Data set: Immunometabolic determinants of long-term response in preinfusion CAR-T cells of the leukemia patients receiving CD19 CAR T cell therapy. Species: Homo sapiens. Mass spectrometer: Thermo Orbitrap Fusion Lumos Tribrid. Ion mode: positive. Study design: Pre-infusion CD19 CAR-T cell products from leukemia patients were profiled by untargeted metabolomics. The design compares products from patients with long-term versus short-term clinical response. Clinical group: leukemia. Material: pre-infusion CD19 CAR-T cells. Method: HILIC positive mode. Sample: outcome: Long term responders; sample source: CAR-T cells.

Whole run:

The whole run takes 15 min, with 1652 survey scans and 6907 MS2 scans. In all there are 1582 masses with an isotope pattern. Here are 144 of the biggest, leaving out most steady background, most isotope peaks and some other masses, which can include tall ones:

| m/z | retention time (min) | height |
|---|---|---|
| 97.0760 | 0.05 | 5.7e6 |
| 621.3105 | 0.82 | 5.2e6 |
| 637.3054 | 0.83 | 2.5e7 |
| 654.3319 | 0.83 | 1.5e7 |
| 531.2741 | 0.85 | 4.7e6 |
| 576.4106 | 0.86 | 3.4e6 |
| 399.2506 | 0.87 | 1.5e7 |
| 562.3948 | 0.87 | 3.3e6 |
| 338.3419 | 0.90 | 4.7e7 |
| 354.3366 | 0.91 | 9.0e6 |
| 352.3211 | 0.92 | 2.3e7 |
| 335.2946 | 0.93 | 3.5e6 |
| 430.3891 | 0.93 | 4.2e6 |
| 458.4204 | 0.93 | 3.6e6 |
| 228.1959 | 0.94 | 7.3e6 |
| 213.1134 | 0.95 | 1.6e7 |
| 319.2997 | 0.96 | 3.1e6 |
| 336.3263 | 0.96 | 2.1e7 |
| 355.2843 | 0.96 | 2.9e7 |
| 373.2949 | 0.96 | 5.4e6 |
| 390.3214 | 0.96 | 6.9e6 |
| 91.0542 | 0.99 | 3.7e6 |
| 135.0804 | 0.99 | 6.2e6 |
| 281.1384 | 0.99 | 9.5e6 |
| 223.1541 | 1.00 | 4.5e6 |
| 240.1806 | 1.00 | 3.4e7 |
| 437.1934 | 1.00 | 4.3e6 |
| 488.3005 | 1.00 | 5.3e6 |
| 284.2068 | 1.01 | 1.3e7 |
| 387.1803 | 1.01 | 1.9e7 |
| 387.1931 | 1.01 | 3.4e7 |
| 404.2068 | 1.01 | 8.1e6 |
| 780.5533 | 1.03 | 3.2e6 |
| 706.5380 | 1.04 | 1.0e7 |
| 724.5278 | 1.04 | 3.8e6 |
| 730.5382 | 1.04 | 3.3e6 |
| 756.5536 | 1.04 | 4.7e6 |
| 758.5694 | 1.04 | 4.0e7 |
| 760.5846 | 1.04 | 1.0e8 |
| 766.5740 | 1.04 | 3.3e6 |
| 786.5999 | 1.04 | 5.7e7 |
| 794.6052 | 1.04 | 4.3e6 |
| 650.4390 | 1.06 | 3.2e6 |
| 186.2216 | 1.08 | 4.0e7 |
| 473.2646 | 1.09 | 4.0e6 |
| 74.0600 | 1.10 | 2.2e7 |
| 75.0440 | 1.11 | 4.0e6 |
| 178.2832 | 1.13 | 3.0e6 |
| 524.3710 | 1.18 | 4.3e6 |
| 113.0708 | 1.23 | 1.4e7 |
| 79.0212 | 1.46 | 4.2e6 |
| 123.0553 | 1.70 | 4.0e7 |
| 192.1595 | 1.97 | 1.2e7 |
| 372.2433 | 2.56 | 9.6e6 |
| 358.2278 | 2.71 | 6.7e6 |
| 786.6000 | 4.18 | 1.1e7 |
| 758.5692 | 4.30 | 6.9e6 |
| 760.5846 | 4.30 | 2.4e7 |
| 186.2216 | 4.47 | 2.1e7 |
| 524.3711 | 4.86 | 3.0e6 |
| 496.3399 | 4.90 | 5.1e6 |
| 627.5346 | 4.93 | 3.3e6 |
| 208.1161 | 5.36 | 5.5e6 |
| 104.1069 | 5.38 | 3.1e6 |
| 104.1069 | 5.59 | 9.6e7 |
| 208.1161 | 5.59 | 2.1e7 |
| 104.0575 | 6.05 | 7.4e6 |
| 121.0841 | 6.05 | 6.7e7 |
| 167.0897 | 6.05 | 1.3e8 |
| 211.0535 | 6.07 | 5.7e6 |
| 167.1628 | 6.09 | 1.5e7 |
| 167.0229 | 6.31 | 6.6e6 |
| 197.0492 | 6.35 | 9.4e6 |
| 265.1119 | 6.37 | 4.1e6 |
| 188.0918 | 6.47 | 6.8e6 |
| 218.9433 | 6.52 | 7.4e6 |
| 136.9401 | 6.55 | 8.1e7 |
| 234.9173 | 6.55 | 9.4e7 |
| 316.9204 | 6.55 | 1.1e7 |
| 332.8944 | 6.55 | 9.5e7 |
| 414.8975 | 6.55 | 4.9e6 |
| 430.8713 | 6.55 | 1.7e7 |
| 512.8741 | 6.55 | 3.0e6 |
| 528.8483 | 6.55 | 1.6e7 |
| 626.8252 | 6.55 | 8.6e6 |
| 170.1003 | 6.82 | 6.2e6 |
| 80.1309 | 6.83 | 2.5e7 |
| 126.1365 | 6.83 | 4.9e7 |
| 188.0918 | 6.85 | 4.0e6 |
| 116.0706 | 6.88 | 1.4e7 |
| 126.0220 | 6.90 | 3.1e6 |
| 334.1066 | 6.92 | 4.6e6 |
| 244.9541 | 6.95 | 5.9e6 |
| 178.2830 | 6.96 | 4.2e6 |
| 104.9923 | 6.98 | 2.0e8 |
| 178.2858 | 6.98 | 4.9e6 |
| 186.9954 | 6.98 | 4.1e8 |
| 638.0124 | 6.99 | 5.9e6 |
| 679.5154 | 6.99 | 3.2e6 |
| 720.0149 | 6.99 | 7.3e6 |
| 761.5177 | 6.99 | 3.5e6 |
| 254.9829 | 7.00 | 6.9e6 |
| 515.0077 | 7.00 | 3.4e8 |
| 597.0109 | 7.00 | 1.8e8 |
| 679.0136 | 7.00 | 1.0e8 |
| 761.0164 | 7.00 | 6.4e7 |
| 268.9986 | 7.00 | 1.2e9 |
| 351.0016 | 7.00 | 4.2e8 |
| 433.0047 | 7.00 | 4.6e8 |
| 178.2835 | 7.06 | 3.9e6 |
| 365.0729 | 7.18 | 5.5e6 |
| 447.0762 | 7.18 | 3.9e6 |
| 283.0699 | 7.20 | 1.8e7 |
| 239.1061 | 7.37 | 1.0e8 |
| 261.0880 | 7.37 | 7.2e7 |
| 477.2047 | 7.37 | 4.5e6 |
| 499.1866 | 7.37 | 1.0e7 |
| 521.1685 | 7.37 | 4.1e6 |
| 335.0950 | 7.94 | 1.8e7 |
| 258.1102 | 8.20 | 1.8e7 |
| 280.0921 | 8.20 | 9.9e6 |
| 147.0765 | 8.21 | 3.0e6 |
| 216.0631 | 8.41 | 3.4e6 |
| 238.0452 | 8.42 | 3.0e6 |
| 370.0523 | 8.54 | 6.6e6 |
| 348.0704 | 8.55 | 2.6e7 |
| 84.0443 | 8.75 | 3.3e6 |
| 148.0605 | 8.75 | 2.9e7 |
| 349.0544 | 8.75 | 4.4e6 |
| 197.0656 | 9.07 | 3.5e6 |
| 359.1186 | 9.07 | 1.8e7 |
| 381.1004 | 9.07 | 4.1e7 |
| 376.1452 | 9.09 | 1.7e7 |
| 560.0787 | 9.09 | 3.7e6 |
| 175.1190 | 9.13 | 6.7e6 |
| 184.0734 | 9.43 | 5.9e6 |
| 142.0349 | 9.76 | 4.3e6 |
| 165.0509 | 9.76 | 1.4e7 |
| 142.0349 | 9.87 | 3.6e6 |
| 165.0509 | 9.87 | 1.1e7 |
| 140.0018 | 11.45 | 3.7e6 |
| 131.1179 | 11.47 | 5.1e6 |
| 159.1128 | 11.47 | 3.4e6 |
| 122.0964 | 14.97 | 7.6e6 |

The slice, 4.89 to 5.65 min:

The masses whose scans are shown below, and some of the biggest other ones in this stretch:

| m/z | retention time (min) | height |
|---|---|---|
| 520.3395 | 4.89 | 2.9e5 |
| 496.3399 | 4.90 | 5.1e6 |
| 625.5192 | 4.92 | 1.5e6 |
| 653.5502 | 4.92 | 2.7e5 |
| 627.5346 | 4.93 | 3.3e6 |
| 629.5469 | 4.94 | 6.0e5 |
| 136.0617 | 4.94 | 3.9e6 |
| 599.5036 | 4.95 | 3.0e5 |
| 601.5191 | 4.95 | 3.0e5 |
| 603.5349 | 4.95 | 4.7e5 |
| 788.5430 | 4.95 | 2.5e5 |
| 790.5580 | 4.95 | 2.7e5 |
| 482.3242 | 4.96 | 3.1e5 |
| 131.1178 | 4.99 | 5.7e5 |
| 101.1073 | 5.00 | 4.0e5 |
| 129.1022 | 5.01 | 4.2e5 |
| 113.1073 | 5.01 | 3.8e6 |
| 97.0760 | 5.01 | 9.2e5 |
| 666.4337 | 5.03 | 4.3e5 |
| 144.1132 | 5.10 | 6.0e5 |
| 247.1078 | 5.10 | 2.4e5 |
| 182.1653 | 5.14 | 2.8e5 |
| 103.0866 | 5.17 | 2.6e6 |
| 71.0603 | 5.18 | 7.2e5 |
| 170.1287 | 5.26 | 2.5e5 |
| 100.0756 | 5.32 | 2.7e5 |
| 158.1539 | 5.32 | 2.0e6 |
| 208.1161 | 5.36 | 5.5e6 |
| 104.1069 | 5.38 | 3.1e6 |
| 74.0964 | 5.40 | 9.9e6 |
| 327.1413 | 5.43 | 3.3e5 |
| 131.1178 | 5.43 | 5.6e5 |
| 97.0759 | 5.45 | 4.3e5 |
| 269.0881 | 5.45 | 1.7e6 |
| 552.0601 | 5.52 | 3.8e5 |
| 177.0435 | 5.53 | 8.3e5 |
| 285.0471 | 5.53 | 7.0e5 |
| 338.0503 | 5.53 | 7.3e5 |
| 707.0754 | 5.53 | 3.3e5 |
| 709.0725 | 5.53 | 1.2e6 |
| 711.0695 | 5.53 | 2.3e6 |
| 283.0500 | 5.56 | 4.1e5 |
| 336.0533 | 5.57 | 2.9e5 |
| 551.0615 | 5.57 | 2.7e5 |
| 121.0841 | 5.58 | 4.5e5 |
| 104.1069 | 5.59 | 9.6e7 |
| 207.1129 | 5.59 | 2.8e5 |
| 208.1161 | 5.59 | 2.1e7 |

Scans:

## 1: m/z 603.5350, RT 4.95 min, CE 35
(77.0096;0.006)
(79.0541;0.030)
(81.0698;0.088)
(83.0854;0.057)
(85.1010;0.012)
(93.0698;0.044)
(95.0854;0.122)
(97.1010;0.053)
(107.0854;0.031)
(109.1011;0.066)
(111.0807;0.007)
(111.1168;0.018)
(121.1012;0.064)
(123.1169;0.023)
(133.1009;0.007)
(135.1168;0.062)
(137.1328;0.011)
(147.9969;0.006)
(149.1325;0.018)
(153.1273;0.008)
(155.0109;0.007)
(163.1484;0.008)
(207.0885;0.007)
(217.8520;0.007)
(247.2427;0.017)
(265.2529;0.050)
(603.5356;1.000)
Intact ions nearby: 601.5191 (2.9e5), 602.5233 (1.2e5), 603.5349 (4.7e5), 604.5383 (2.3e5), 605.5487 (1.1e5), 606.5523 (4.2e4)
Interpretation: The ion is C39H71O4+. (p = 1.00). Likely class: Glycerolipids.
Peaks:
- m/z 603.5356 precursor
- m/z 265.2529 C18H33O+
- m/z 247.2427 C18H31+
- m/z 163.1484 C12H19+
- m/z 153.1273 C10H17O+
- m/z 149.1325 C11H17+
- m/z 137.1328 C10H17+
- m/z 135.1168 C10H15+
- m/z 133.1009 C10H13+
- m/z 123.1169 C9H15+
- m/z 121.1012 C9H13+
- m/z 111.1168 C8H15+
- m/z 111.0807 C7H11O+
- m/z 109.1011 C8H13+
- m/z 107.0854 C8H11+
- m/z 97.1010 C7H13+
- m/z 95.0854 C7H11+
- m/z 93.0698 C7H9+
- m/z 85.1010 C6H13+
- m/z 83.0854 C6H11+
- m/z 81.0698 C6H9+
- m/z 79.0541 C6H7+

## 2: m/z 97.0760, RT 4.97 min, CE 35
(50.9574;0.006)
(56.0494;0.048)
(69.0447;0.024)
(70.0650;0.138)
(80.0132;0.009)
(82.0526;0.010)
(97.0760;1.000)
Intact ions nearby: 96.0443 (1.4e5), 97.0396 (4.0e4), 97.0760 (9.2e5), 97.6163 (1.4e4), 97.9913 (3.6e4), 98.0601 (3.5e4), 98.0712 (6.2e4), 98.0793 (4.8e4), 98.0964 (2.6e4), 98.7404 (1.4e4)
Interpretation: The ion is C5H9N2+. (p = 1.00).
Peaks:
- m/z 97.0760 precursor
- m/z 70.0650 C4H8N+
- m/z 69.0447 C3H5N2+
- m/z 56.0494 C3H6N+

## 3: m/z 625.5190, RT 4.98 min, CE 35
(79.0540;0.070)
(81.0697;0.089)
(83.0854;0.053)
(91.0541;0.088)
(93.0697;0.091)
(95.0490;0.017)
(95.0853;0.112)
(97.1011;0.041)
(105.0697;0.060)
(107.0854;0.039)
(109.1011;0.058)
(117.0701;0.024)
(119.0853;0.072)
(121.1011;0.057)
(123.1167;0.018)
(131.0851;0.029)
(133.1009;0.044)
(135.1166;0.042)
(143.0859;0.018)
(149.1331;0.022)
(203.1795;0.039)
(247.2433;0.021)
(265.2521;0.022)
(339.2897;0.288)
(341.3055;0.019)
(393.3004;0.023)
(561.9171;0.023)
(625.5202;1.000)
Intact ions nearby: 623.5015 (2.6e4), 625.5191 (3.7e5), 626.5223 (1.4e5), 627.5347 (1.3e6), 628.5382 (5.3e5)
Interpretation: Ion C41H69O4+, likely [M+H-H2O]+ of C41H70O5; structure open. (p = 0.94).
Peaks:
- m/z 625.5202 precursor
- m/z 393.3004 C24H41O4+
- m/z 341.3055 C21H41O3+
- m/z 339.2897 C21H39O3+
- m/z 265.2521 C18H33O+
- m/z 203.1795 C15H23+
- m/z 149.1331 C11H17+
- m/z 143.0859 C11H11+
- m/z 135.1166 C10H15+
- m/z 133.1009 C10H13+
- m/z 131.0851 C10H11+
- m/z 123.1167 C9H15+
- m/z 121.1011 C9H13+
- m/z 119.0853 C9H11+
- m/z 117.0701 C9H9+
- m/z 109.1011 C8H13+
- m/z 107.0854 C8H11+
- m/z 105.0697 C8H9+
- m/z 97.1011 C7H13+
- m/z 95.0853 C7H11+
- m/z 95.0490 C6H7O+
- m/z 93.0697 C7H9+
- m/z 91.0541 C7H7+
- m/z 83.0854 C6H11+
- m/z 81.0697 C6H9+
- m/z 79.0540 C6H7+

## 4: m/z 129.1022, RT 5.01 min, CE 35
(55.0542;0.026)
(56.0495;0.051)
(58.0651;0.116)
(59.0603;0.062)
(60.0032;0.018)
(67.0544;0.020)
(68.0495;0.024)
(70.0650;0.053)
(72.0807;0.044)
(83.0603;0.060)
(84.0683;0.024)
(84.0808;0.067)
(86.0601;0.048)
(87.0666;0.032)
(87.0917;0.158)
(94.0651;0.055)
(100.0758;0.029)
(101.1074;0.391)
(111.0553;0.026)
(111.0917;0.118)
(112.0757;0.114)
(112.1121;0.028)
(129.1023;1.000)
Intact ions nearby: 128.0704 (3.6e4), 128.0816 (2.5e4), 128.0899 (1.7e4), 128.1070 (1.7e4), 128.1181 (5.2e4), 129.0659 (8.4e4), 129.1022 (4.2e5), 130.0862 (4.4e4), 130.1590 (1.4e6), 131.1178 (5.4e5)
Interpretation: Ion C6H13N2O+, likely [M+H]+ of C6H12N2O; structure open. (p = 0.95).
Peaks:
- m/z 129.1023 precursor
- m/z 112.0757 C6H10NO+
- m/z 111.0917 C6H11N2+
- m/z 101.1074 C5H13N2+
- m/z 100.0758 C5H10NO+
- m/z 94.0651 C6H8N+
- m/z 87.0917 C4H11N2+
- m/z 86.0601 C4H8NO+
- m/z 84.0808 C5H10N+
- m/z 83.0603 C4H7N2+
- m/z 72.0807 C4H10N+
- m/z 70.0650 C4H8N+
- m/z 68.0495 C4H6N+
- m/z 67.0544 C5H7+
- m/z 59.0603 C2H7N2+
- m/z 58.0651 C3H8N+
- m/z 56.0495 C3H6N+
- m/z 55.0542 C4H7+
Structure candidates for C6H12N2O [M+H]+, most likely first:
- 4-methylpiperazine-1-carbaldehyde, CN1CCN(C=O)CC1 35%
- 1-Acetylpiperazine, CC(=O)N1CCNCC1 4%
- not listed 61%

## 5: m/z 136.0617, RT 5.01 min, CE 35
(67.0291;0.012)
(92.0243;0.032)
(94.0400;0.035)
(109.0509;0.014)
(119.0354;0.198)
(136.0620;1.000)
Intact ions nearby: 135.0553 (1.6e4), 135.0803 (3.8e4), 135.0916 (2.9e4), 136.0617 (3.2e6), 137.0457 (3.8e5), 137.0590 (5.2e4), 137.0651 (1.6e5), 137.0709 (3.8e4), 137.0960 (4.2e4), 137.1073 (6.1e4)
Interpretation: [M+H]+ of Adenine (C5H5N5); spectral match. Nc1ncnc2[nH]cnc12.
Peaks:
- m/z 136.0620 precursor
- m/z 119.0354 C5H3N4+
- m/z 109.0509 C4H5N4+
- m/z 94.0400 C4H4N3+
- m/z 92.0243 C4H2N3+
- m/z 67.0291 C3H3N2+

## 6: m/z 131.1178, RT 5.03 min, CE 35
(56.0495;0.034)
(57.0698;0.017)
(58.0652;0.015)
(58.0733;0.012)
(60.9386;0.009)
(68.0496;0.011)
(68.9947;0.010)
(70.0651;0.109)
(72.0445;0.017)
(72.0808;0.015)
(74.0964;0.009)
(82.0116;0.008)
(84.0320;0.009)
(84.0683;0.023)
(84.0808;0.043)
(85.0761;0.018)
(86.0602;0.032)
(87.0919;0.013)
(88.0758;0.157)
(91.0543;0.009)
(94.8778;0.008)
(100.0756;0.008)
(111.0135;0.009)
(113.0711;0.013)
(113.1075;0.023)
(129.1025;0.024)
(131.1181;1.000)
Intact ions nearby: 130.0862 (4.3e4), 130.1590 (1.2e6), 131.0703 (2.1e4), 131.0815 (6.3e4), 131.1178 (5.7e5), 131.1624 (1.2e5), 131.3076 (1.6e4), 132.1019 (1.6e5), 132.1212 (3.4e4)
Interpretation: Formula C6H14N2O, ion [M+H]+. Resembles 1-Piperazineethanol (OCCN1CCNCC1) but not peak for peak; possibly an isomer.
Peaks:
- m/z 131.1181 precursor
- m/z 113.1075 C6H13N2+
- m/z 88.0758 C4H10NO+
- m/z 84.0808 C5H10N+
- m/z 70.0651 C4H8N+
- m/z 58.0652 C3H8N+
- m/z 56.0495 C3H6N+

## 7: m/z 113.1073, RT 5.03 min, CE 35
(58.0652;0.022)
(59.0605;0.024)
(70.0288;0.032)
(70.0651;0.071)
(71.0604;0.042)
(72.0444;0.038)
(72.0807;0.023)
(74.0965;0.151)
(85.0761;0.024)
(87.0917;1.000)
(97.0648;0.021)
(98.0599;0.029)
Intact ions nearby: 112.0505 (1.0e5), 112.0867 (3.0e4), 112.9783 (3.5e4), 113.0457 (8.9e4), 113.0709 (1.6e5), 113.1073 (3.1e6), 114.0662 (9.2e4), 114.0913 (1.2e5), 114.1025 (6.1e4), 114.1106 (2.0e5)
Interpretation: The ion is C6H13N2+. (p = 1.00).
Peaks:
- m/z 87.0917 C4H11N2+
- m/z 74.0965 C4H12N+
- m/z 71.0604 C3H7N2+
- m/z 70.0651 C4H8N+

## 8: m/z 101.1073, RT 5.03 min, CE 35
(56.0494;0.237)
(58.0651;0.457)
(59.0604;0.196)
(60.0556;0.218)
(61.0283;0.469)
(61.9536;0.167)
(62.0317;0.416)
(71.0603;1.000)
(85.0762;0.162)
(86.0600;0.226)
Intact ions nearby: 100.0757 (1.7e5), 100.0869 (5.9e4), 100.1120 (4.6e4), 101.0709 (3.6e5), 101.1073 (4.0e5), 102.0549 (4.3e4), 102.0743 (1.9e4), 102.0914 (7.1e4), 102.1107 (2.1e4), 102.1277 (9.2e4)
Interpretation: Ion C5H13N2+, likely [M+H]+ of C5H12N2; structure open. (p = 0.92).
Peaks:
- m/z 85.0762 C4H9N2+
- m/z 71.0603 C3H7N2+
- m/z 59.0604 C2H7N2+
- m/z 58.0651 C3H8N+
- m/z 56.0494 C3H6N+
Structure candidates for C5H12N2 [M+H]+, most likely first:
- N-Methylpiperazine, CN1CCNCC1 13%
- not listed 87%

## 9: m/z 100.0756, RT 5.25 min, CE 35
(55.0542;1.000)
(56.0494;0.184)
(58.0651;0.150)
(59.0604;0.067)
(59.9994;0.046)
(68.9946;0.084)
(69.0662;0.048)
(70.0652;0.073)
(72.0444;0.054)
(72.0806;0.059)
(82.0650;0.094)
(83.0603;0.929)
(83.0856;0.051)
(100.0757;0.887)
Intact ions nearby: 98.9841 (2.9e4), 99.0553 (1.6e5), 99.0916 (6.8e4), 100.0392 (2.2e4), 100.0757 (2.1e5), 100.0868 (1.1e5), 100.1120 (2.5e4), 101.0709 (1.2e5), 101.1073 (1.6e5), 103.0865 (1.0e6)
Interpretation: The ion is C5H10NO+. (p = 1.00).
Peaks:
- m/z 100.0757 precursor
- m/z 82.0650 C5H8N+
- m/z 72.0806 C4H10N+
- m/z 72.0444 C3H6NO+
- m/z 70.0652 C4H8N+
- m/z 58.0651 C3H8N+
- m/z 56.0494 C3H6N+
- m/z 55.0542 C4H7+

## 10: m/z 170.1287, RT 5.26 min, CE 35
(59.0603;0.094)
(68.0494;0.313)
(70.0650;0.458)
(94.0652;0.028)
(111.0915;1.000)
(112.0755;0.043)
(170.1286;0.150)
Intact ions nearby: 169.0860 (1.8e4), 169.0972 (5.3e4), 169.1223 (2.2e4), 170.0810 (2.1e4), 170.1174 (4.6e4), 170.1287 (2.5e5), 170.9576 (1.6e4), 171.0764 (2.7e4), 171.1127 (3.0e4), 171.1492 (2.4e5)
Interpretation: The ion is C8H16N3O+. (p = 1.00).
Peaks:
- m/z 170.1286 precursor
- m/z 112.0755 C6H10NO+
- m/z 111.0915 C6H11N2+
- m/z 70.0650 C4H8N+
- m/z 68.0494 C4H6N+
- m/z 59.0603 C2H7N2+

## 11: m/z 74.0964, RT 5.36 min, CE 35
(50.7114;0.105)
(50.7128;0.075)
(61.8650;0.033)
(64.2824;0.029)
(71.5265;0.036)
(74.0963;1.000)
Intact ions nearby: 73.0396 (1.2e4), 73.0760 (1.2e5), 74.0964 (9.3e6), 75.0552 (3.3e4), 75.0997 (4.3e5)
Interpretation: The ion is C4H12N+. A better scan would help confirm this.

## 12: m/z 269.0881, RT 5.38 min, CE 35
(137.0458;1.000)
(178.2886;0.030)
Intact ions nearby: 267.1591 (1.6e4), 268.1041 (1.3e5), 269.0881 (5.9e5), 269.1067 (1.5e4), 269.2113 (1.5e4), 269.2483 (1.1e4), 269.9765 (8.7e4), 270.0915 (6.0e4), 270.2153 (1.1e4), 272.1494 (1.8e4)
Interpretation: [M+H]+ of C10H12N4O5; best candidate, uncertain: Inosine, O=c1nc[nH]c2c1ncn2C1OC(CO)C(O)C1O. A better scan would help confirm this. (p = 0.54).
Peaks:
- m/z 137.0458 C5H5N4O+
Structure candidates for C10H12N4O5 [M+H]+, most likely first:
- Inosine, O=c1nc[nH]c2c1ncn2C1OC(CO)C(O)C1O 54%
- O=C1N=CN=C2C1C=NN2C1OC(CO)C(O)C1O 12%
- not listed 34%

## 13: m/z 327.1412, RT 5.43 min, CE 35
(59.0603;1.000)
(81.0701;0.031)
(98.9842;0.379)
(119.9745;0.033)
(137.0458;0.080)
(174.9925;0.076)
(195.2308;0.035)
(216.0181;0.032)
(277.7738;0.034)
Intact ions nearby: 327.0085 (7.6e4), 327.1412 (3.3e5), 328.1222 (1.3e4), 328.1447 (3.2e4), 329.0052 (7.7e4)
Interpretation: Fragments with one fitting formula: 137.0458 C5H5N4O+, 59.0603 C2H7N2+.

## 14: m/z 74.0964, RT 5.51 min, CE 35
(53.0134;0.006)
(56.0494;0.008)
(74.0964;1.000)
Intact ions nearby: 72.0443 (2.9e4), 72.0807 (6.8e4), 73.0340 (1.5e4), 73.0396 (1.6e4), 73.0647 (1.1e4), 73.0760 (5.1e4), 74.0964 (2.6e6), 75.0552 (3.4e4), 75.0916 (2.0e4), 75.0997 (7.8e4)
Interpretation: Best ion formula, uncertain: C4H12N+. A better scan would help confirm this.

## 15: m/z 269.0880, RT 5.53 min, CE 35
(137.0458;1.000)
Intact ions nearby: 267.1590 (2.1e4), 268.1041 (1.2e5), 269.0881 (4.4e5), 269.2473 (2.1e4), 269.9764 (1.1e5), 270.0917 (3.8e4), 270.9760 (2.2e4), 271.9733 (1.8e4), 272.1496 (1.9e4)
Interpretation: [M+H]+ of C10H12N4O5; probably Inosine, O=c1nc[nH]c2c1ncn2C1OC(CO)C(O)C1O or a near isomer. (p = 0.84).
Peaks:
- m/z 137.0458 C5H5N4O+
Structure candidates for C10H12N4O5 [M+H]+, most likely first:
- Inosine, O=c1nc[nH]c2c1ncn2C1OC(CO)C(O)C1O 45%
- not listed 55%

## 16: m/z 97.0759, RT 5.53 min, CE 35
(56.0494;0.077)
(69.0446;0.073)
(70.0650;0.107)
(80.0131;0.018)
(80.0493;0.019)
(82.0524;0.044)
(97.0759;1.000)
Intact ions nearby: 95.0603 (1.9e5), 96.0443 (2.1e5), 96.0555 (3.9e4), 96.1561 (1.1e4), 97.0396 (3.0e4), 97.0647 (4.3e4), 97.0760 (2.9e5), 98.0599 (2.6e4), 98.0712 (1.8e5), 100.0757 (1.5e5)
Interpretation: The ion is C5H9N2+. (p = 1.00).
Peaks:
- m/z 97.0759 precursor
- m/z 80.0493 C5H6N+
- m/z 70.0650 C4H8N+
- m/z 69.0446 C3H5N2+
- m/z 56.0494 C3H6N+

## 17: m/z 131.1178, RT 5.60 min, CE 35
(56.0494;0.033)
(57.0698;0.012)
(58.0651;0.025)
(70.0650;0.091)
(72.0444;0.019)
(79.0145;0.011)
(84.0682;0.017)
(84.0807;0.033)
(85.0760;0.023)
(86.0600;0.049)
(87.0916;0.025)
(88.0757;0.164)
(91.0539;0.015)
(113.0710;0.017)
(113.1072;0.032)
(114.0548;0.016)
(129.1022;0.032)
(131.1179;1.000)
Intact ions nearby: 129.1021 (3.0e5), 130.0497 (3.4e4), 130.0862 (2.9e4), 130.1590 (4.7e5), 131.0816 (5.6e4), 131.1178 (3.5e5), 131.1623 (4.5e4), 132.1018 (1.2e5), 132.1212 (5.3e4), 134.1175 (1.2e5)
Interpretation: C6H14N2O, [M+H]+: 1-Piperazineethanol or an isomer (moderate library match). OCCN1CCNCC1.
Peaks:
- m/z 131.1179 precursor
- m/z 113.1072 C6H13N2+
- m/z 88.0757 C4H10NO+
- m/z 84.0807 C5H10N+
- m/z 70.0650 C4H8N+
- m/z 58.0651 C3H8N+
- m/z 56.0494 C3H6N+

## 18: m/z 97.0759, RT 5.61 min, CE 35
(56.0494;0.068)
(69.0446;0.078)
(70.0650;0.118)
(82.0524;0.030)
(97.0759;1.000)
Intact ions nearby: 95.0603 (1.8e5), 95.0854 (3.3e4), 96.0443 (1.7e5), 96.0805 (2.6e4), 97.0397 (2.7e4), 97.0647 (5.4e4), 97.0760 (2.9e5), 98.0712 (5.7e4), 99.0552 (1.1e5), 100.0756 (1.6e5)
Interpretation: The ion is C5H9N2+. (p = 1.00).
Peaks:
- m/z 97.0759 precursor
- m/z 70.0650 C4H8N+
- m/z 69.0446 C3H5N2+
- m/z 56.0494 C3H6N+

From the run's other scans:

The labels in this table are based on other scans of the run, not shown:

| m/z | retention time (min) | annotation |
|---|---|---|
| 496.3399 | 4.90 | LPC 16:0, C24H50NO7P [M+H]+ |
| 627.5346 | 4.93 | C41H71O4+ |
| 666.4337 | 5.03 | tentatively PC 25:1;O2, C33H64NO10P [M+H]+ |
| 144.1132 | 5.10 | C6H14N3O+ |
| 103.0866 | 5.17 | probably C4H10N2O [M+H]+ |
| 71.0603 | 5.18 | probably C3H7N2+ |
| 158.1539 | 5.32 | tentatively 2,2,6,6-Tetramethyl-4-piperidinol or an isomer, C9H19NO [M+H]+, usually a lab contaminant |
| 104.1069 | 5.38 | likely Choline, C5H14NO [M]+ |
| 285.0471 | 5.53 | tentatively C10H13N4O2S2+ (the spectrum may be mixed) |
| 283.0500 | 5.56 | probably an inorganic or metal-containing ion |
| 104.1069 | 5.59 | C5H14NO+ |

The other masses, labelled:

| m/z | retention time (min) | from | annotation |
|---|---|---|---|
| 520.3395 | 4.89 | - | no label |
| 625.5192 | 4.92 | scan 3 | probably C41H70O5 [M+H-H2O]+ |
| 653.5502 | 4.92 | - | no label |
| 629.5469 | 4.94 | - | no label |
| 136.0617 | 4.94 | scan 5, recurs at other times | putatively Adenine, C5H5N5 [M+H]+ (perhaps background, or a peak's tail) |
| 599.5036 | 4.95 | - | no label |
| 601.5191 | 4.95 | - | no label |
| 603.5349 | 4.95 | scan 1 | C39H71O4+ |
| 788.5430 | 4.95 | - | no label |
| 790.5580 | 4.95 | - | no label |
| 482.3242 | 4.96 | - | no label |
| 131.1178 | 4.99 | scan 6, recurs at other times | tentatively 1-Piperazineethanol or an isomer, C6H14N2O [M+H]+, usually a lab contaminant (perhaps background, or a peak's tail) |
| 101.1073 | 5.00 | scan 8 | probably C5H12N2 [M+H]+ |
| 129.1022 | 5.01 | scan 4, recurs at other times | probably C6H12N2O [M+H]+ (perhaps background, or a peak's tail) |
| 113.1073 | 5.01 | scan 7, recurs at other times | C6H13N2+ (perhaps background, or a peak's tail) |
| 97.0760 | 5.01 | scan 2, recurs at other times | C5H9N2+ (perhaps background, or a peak's tail) |
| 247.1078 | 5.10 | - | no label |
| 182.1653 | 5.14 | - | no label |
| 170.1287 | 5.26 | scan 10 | C8H16N3O+ |
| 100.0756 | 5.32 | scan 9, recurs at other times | C5H10NO+ (perhaps background, or a peak's tail) |
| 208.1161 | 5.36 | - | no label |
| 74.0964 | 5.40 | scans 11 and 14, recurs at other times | probably C4H12N+ (perhaps background, or a peak's tail) |
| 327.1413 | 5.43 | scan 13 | no label |
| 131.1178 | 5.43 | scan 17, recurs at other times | tentatively 1-Piperazineethanol or an isomer, C6H14N2O [M+H]+, usually a lab contaminant (perhaps background, or a peak's tail) |
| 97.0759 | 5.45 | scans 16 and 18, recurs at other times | C5H9N2+ (perhaps background, or a peak's tail) |
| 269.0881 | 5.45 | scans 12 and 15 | likely Inosine or an isomer, C10H12N4O5 [M+H]+ |
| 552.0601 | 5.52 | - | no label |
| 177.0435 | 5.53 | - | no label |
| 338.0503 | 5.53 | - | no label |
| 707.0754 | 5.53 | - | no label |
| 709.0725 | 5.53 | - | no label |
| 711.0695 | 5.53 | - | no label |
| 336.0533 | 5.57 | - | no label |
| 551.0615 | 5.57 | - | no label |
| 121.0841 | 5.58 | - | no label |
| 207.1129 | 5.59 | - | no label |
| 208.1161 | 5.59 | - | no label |